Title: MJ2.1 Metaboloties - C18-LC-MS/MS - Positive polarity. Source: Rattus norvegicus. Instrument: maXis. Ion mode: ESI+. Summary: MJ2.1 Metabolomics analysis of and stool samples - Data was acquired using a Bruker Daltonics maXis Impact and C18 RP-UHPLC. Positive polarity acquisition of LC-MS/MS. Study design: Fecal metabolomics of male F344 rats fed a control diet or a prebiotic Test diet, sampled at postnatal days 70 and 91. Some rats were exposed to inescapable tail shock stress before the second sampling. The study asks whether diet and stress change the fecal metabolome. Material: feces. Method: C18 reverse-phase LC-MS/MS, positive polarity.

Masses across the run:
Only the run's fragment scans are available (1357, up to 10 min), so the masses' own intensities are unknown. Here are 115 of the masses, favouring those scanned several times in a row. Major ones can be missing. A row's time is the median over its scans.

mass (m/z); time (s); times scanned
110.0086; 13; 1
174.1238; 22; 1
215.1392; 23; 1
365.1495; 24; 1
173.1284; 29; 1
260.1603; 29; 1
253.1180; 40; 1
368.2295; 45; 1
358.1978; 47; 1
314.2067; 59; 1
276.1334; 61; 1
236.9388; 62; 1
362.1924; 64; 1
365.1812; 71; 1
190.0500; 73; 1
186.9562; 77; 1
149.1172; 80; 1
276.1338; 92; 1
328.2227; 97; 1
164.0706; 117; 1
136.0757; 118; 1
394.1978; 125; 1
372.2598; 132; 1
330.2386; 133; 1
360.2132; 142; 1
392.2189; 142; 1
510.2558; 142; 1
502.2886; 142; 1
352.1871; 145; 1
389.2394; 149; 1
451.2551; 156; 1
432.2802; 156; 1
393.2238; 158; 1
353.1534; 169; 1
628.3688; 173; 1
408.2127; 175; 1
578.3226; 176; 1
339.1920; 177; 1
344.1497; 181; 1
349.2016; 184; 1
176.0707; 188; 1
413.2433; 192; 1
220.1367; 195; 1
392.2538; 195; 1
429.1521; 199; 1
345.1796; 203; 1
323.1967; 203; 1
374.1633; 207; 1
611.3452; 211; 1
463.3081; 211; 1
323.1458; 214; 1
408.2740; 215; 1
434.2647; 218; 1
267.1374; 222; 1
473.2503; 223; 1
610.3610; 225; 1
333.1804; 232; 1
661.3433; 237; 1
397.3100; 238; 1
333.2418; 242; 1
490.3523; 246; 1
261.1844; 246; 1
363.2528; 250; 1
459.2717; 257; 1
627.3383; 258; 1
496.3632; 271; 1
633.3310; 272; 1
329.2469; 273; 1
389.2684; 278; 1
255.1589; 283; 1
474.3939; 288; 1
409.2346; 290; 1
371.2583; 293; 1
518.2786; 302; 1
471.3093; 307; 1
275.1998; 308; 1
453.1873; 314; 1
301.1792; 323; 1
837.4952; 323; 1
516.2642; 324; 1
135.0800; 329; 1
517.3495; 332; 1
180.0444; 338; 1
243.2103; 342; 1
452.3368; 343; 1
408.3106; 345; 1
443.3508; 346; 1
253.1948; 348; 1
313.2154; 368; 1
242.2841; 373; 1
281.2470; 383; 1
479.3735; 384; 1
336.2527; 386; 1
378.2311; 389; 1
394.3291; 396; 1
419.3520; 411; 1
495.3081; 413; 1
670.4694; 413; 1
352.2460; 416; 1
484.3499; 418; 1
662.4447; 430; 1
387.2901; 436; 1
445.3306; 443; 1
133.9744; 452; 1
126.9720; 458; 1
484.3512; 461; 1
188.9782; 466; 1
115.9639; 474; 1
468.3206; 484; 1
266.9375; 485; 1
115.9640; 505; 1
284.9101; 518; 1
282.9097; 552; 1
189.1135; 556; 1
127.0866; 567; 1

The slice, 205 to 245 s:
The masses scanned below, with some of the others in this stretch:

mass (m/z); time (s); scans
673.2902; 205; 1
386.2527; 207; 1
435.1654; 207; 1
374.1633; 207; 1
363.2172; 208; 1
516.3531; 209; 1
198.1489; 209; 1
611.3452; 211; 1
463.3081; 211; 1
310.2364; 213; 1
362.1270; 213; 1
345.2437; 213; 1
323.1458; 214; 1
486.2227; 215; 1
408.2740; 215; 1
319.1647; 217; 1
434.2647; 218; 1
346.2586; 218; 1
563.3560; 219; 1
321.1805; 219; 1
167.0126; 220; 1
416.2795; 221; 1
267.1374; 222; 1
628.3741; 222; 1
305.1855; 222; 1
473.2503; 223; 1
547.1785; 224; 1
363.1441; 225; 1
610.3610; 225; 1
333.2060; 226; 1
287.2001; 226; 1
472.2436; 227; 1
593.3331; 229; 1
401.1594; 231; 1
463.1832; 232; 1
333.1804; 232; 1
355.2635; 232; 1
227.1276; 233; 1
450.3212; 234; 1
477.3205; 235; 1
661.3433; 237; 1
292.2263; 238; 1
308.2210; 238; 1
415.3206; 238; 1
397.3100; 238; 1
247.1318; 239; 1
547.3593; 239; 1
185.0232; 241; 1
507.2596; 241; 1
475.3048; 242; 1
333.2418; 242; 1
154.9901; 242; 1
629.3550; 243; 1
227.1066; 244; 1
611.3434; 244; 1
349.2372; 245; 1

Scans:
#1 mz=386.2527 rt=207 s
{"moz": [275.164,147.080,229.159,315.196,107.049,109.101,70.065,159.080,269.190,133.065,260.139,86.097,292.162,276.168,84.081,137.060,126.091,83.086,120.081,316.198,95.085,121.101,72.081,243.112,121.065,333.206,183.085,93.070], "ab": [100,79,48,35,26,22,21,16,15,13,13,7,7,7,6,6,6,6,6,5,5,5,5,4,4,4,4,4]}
The ion is C20H36NO6+. This ion alone may not settle the call. Estimated probability 0.92.
Assigned peaks:
83.086: C6H11+
95.085: C7H11+
107.049: C7H7O+
109.101: C8H13+
121.065: C8H9O+
121.101: C9H13+
133.065: C9H9O+
137.060: C8H9O2+
147.080: C10H11O+
159.080: C11H11O+
269.190: C19H25O+
275.164: C17H23O3+
315.196: C20H27O3+

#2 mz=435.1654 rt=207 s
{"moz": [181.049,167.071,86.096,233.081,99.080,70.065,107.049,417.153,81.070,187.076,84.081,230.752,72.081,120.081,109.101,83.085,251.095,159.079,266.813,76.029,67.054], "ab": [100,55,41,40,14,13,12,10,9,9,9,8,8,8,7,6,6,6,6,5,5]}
Small ions: 120.081 C8H10N+, 109.101 C8H13+, 86.096 C5H12N+, 84.081 C5H10N+, 83.085 C6H11+, 81.070 C6H9+, 72.081 C4H10N+, 70.065 C4H8N+. Possible markers: 86.096 (leucine or isoleucine immonium). Candidate ion formulas, none certain: C23H23N4O5+, score 0.36.

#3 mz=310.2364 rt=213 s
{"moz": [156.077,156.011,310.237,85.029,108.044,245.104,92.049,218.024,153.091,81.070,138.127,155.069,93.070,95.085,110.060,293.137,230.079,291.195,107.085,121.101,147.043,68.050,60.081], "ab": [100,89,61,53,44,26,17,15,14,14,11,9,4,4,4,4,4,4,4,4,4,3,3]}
Small ions: 138.127 C9H16N+, 92.049 C6H6N+, 85.029 C4H5O2+, 81.070 C6H9+. Possible markers: 85.029 (the acylcarnitine marker).

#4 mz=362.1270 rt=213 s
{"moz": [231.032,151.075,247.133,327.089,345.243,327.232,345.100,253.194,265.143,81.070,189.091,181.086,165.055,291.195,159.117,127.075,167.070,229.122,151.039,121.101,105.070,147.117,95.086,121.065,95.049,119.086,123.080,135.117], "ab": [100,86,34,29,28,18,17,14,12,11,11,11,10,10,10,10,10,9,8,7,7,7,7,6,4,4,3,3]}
C15H24NO7S+; most likely C15H20O7S as [M+NH4]+. No structure assigned. Estimated probability 0.93.
Structure candidates for C15H20O7S [M+NH4]+, most likely first:
gamma-CEHC sulfate, Cc1c(OS(=O)(=O)O)cc2c(c1C)OC(C)(CCC(=O)O)CC2: 49%
CC1(CCC(=O)O)CCc2cccc(CCOS(=O)(=O)O)c2O1: 3%
not listed: 48%
Assigned peaks:
81.070: C6H9+
95.086: C7H11+
105.070: C8H9+
121.065: C8H9O+
121.101: C9H13+
127.075: C7H11O2+
147.117: C11H15+
151.039: C8H7O3+
151.075: C9H11O2+
159.117: C12H15+
165.055: C9H9O3+
167.070: C9H11O3+
181.086: C10H13O3+
189.091: C12H13O2+
231.032: C9H11O5S+
265.143: C15H21O4+ loss of H3NO3S
327.089: C15H19O6S+ loss of H2O + NH3
345.100: C15H21O7S+ loss of NH3

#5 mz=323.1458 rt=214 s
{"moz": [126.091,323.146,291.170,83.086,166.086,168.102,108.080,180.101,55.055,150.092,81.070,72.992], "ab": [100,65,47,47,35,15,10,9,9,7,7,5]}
Small ions: 108.080 C7H10N+, 83.086 C6H11+, 81.070 C6H9+, 72.992 C2HO3+, 55.055 C4H7+.

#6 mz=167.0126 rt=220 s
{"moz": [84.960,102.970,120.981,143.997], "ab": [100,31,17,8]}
Likely inorganic or metal-containing ion. Estimated probability 0.80.

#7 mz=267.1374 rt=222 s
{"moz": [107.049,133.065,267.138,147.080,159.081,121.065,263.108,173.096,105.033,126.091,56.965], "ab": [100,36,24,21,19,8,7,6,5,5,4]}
The ion is C18H19O2+. Estimated probability 1.00.
Assigned peaks:
105.033: C7H5O+
107.049: C7H7O+
121.065: C8H9O+
133.065: C9H9O+
147.080: C10H11O+
159.081: C11H11O+
173.096: C12H13O+ loss of C6H6O
267.138: C18H19O2+ (precursor)

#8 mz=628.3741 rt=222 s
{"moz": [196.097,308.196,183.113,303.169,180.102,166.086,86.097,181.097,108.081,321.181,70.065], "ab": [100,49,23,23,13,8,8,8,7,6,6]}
Small ions: 108.081 C7H10N+, 86.097 C5H12N+, 70.065 C4H8N+.

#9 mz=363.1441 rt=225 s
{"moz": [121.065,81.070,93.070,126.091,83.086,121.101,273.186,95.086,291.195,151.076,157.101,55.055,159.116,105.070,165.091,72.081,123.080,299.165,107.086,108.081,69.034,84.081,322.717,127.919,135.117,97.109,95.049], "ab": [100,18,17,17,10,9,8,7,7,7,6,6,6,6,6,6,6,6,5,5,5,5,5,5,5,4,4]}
Best ion formula, uncertain: C19H23O7+. Estimated probability 0.55.
Structure candidates for C19H22O7 [M+H]+, most likely first:
Ligstroside-aglycone, CC=C1C(O)OC=C(C(=O)OC)C1CC(=O)OCCc1ccc(O)cc1: 13%
COC(=O)C1=COC(C)C(C=O)C1CC(=O)OCCc1ccc(O)cc1: 6%
not listed: 81%
Assigned peaks:
55.055: C4H7+
69.034: C4H5O+
81.070: C6H9+
83.086: C6H11+
93.070: C7H9+
95.049: C6H7O+
95.086: C7H11+
105.070: C8H9+
107.086: C8H11+
121.065: C8H9O+
121.101: C9H13+
123.080: C8H11O+
135.117: C10H15+
151.076: C9H11O2+
157.101: C12H13+
159.116: C12H15+
165.091: C10H13O2+

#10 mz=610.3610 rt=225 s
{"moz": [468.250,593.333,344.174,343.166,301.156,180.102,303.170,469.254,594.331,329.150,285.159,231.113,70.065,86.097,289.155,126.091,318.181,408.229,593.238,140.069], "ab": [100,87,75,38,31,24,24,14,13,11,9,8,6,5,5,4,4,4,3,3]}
C33H48N5O6+; most likely C33H44N4O6 as [M+NH4]+. No structure assigned. Estimated probability 0.99. Likely class: Tetrapyrroles and derivatives.
Structure candidates for C33H44N4O6 [M+NH4]+, most likely first:
Urobilinogen, CCC1=C(C)C(Cc2[nH]c(Cc3[nH]c(CC4NC(=O)C(C)=C4CC)c(C)c3CCC(=O)O)c(CCC(=O)O)c2C)NC1=O: 46%
CCC1=C(C)C(Cc2[nH]c(Cc3[nH]c(CC4NC(=O)C(CC)=C4C)c(C)c3CCC(=O)O)c(CCC(=O)O)c2C)NC1=O: 6%
not listed: 48%
Assigned peaks:
70.065: C4H8N+
86.097: C5H12N+
126.091: C7H12NO+
180.102: C10H14NO2+
231.113: C13H15N2O2+
285.159: C17H21N2O2+
289.155: C16H21N2O3+
301.156: C17H21N2O3+
303.170: C17H23N2O3+
318.181: C17H24N3O3+
329.150: C18H21N2O4+
343.166: C19H23N2O4+
468.250: C26H34N3O5+
593.333: C33H45N4O6+ loss of NH3
594.331: C32H44N5O6+ loss of CH4

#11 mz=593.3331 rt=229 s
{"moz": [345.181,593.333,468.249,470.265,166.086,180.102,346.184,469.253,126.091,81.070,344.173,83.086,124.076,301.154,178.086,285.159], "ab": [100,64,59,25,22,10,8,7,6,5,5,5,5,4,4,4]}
Elutes with scan 10, and the two masses fit one molecule, C33H44N4O6, as [M+NH4]+ there and [M+H]+ here. [M+H]+ of C33H44N4O6; best candidate, uncertain: Urobilinogen, CCC1=C(C)C(Cc2[nH]c(Cc3[nH]c(CC4NC(=O)C(C)=C4CC)c(C)c3CCC(=O)O)c(CCC(=O)O)c2C)NC1=O. Estimated probability 0.54. Likely class: Tetrapyrroles and derivatives.
Structure candidates for C33H44N4O6 [M+H]+, most likely first:
Urobilinogen, CCC1=C(C)C(Cc2[nH]c(Cc3[nH]c(CC4NC(=O)C(C)=C4CC)c(C)c3CCC(=O)O)c(CCC(=O)O)c2C)NC1=O: 54%
not listed: 46%
Assigned peaks:
81.070: C6H9+
83.086: C6H11+
124.076: C7H10NO+
126.091: C7H12NO+
166.086: C9H12NO2+
178.086: C10H12NO2+
180.102: C10H14NO2+
285.159: C17H21N2O2+
301.154: C17H21N2O3+
345.181: C19H25N2O4+
468.249: C26H34N3O5+
470.265: C26H36N3O5+
593.333: C33H45N4O6+ (precursor)

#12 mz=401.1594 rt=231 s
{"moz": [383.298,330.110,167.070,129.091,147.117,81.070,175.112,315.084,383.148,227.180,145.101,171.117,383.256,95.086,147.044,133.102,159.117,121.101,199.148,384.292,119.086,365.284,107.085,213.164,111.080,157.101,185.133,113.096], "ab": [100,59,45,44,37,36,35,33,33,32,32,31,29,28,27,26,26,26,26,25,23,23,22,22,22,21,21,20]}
Best ion formula, uncertain: C22H25O7+. Estimated probability 0.80. Likely class: Prenol lipids.
Assigned peaks:
81.070: C6H9+
95.086: C7H11+
107.085: C8H11+
111.080: C7H11O+
113.096: C7H13O+
119.086: C9H11+
121.101: C9H13+
129.091: C7H13O2+
133.102: C10H13+
145.101: C11H13+
147.044: C9H7O2+
147.117: C11H15+
157.101: C12H13+
159.117: C12H15+
167.070: C9H11O3+
171.117: C13H15+
175.112: C12H15O+
185.133: C14H17+
199.148: C15H19+
213.164: C16H21+
330.110: C18H18O6+•
383.148: C22H23O6+ loss of H2O

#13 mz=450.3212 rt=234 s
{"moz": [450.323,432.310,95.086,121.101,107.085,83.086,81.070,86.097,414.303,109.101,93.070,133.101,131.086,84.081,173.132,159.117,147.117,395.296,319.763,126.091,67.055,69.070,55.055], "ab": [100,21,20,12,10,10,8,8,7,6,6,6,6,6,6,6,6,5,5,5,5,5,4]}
The ion is C26H44NO5+. Estimated probability 0.99.
Assigned peaks:
55.055: C4H7+
67.055: C5H7+
69.070: C5H9+
81.070: C6H9+
83.086: C6H11+
84.081: C5H10N+
86.097: C5H12N+
93.070: C7H9+
95.086: C7H11+
107.085: C8H11+
109.101: C8H13+
121.101: C9H13+
126.091: C7H12NO+
131.086: C10H11+
133.101: C10H13+
147.117: C11H15+
159.117: C12H15+
173.132: C13H17+
414.303: C26H40NO3+ loss of 2 H2O
432.310: C26H42NO4+ loss of H2O
450.323: C26H44NO5+ (precursor)

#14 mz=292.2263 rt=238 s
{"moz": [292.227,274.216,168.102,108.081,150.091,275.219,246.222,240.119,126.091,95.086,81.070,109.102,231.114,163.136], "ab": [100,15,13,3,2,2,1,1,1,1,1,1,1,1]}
C18H30NO2+; most likely C18H29NO2 as [M+H]+. No structure assigned. Estimated probability 0.80.
Assigned peaks:
95.086: C7H11+
108.081: C7H10N+
126.091: C7H12NO+
150.091: C9H12NO+
168.102: C9H14NO2+
246.222: C17H28N+ loss of CH2O2
274.216: C18H28NO+ loss of H2O
292.227: C18H30NO2+ (precursor)

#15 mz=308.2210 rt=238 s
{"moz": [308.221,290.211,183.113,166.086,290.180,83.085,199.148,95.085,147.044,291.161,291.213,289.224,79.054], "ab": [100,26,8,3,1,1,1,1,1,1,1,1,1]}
The ion is C18H30NO3+. This scan alone may not settle the call. Estimated probability 0.94.
Assigned peaks:
83.085: C6H11+
166.086: C9H12NO2+
290.211: C18H28NO2+ loss of H2O
308.221: C18H30NO3+ (precursor)

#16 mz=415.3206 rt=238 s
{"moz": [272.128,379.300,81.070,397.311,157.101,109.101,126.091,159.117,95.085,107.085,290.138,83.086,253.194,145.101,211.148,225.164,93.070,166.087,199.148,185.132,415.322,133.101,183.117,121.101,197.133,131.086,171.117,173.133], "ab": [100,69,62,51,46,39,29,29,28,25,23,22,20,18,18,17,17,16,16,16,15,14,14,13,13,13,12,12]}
The ion is C27H43O3+. Estimated probability 1.00. Likely class: Steroids and steroid derivatives.
Assigned peaks:
81.070: C6H9+
83.086: C6H11+
93.070: C7H9+
95.085: C7H11+
107.085: C8H11+
109.101: C8H13+
121.101: C9H13+
131.086: C10H11+
133.101: C10H13+
145.101: C11H13+
157.101: C12H13+
159.117: C12H15+
171.117: C13H15+
173.133: C13H17+
183.117: C14H15+
185.132: C14H17+
197.133: C15H17+
199.148: C15H19+
211.148: C16H19+
225.164: C17H21+
253.194: C19H25+
379.300: C27H39O+ loss of 2 H2O
397.311: C27H41O2+ loss of H2O
415.322: C27H43O3+ (precursor)

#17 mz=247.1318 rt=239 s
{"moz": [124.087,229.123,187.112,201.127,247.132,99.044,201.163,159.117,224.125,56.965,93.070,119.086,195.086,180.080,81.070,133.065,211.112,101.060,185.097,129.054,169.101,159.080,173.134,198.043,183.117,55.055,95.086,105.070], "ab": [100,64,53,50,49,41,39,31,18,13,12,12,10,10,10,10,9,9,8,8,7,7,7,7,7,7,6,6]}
The ion is C15H19O3+. Estimated probability 1.00.
Assigned peaks:
55.055: C4H7+
81.070: C6H9+
93.070: C7H9+
95.086: C7H11+
99.044: C5H7O2+
101.060: C5H9O2+
105.070: C8H9+
119.086: C9H11+
129.054: C6H9O3+
133.065: C9H9O+
159.080: C11H11O+ loss of C4H8O2
159.117: C12H15+ loss of C3H4O3
169.101: C13H13+ loss of C2H6O3
173.134: C13H17+ loss of C2H2O3
183.117: C14H15+ loss of CH2O2 + H2O
185.097: C13H13O+ loss of C2H6O2
187.112: C13H15O+ loss of C2H4O2
201.127: C14H17O+ loss of CH2O2
211.112: C15H15O+ loss of 2 H2O
229.123: C15H17O2+ loss of H2O
247.132: C15H19O3+ (precursor)

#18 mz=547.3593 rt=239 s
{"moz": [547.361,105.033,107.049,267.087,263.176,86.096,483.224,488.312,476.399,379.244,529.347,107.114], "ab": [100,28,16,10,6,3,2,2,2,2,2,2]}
Small ions: 107.049 C7H7O+, 86.096 C5H12N+.

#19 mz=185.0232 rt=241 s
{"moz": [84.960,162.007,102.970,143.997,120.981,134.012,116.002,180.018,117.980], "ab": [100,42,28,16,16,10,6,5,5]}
Probably not a sample metabolite as such: calcium adduct ion, CaC5H9N2O3+. Estimated probability 0.93.

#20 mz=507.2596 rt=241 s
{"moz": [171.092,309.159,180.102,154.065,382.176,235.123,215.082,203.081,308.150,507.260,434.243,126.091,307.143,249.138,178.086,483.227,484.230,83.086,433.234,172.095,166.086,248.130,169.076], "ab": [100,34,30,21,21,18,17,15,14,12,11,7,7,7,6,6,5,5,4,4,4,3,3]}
Best ion formula, uncertain: C28H35N4O5+. Estimated probability 0.54.
Assigned peaks:
83.086: C6H11+
126.091: C7H12NO+
154.065: C11H8N+
171.092: C11H11N2+
178.086: C10H12NO2+
180.102: C10H14NO2+
203.081: C11H11N2O2+
215.082: C12H11N2O2+
235.123: C16H15N2+
249.138: C17H17N2+
307.143: C19H19N2O2+
308.150: C16H22NO5+
309.159: C19H21N2O2+
382.176: C21H24N3O4+
434.243: C26H32N3O3+ loss of C2H3NO2
507.260: C28H35N4O5+ (precursor)

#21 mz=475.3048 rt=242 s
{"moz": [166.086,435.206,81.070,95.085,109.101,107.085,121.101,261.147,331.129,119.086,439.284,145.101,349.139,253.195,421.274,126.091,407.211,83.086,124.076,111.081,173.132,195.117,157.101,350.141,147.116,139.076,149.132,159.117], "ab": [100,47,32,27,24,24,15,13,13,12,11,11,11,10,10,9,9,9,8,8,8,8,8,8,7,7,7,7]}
The ion is C28H43O6+. This scan alone may not settle the call.

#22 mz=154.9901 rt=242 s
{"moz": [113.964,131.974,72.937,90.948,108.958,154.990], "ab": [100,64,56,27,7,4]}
Likely inorganic or metal-containing ion. Estimated probability 0.80.

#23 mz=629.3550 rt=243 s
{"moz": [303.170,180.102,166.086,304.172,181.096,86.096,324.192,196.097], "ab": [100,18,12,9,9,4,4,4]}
Best ion formula, uncertain: C33H49N4O8+. This ion alone may not settle the call. Estimated probability 0.77.
Assigned peaks:
86.096: C5H12N+
166.086: C9H12NO2+
180.102: C10H14NO2+
303.170: C17H23N2O3+

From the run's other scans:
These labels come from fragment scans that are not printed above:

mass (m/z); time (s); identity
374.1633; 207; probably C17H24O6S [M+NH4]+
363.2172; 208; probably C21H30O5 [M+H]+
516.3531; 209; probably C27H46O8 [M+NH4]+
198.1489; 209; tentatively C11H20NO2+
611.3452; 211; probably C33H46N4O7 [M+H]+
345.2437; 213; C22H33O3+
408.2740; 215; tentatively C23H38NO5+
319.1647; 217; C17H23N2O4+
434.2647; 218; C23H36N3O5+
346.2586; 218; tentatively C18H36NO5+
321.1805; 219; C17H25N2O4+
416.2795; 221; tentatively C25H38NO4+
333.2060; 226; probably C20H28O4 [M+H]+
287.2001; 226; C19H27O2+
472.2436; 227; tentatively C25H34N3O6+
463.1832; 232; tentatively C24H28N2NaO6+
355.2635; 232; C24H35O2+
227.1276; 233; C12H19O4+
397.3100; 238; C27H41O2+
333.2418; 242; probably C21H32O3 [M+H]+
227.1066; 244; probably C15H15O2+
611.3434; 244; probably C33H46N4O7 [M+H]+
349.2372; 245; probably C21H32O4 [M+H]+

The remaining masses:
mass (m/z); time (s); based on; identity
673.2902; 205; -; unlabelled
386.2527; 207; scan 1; probably C20H36NO6+
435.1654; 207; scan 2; unlabelled
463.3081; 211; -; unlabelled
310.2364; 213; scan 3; unlabelled
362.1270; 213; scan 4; probably C15H20O7S [M+NH4]+
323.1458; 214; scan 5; unlabelled
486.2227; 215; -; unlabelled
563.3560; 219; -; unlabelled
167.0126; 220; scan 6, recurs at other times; probably an inorganic or metal-containing ion (perhaps background, or a peak's tail)
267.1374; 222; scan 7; C18H19O2+
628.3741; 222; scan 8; unlabelled
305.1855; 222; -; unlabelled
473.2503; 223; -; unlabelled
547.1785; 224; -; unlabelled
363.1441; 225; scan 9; tentatively C19H23O7+
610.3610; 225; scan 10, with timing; probably [M+NH4]+ of the molecule that gives 593.3331 (tentatively Urobilinogen)
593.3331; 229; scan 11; tentatively Urobilinogen, C33H44N4O6 [M+H]+
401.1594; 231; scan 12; tentatively C22H25O7+
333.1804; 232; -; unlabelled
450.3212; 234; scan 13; C26H44NO5+
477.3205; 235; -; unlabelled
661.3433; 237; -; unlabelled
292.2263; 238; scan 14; probably C18H29NO2 [M+H]+
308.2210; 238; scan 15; probably C18H30NO3+
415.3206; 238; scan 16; C27H43O3+
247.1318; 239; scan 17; C15H19O3+
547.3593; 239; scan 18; unlabelled
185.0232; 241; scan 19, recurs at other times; probably a calcium adduct ion (perhaps background, or a peak's tail)
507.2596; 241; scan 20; tentatively C28H35N4O5+
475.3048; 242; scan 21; probably C28H43O6+
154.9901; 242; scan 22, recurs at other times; probably an inorganic or metal-containing ion (perhaps background, or a peak's tail)
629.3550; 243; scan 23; tentatively C33H49N4O8+

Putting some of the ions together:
- At 229 s, 2 masses probably come from one molecule, tentatively Urobilinogen (C33H44N4O6): 593.3331 [M+H]+ and 610.3610 [M+NH4]+.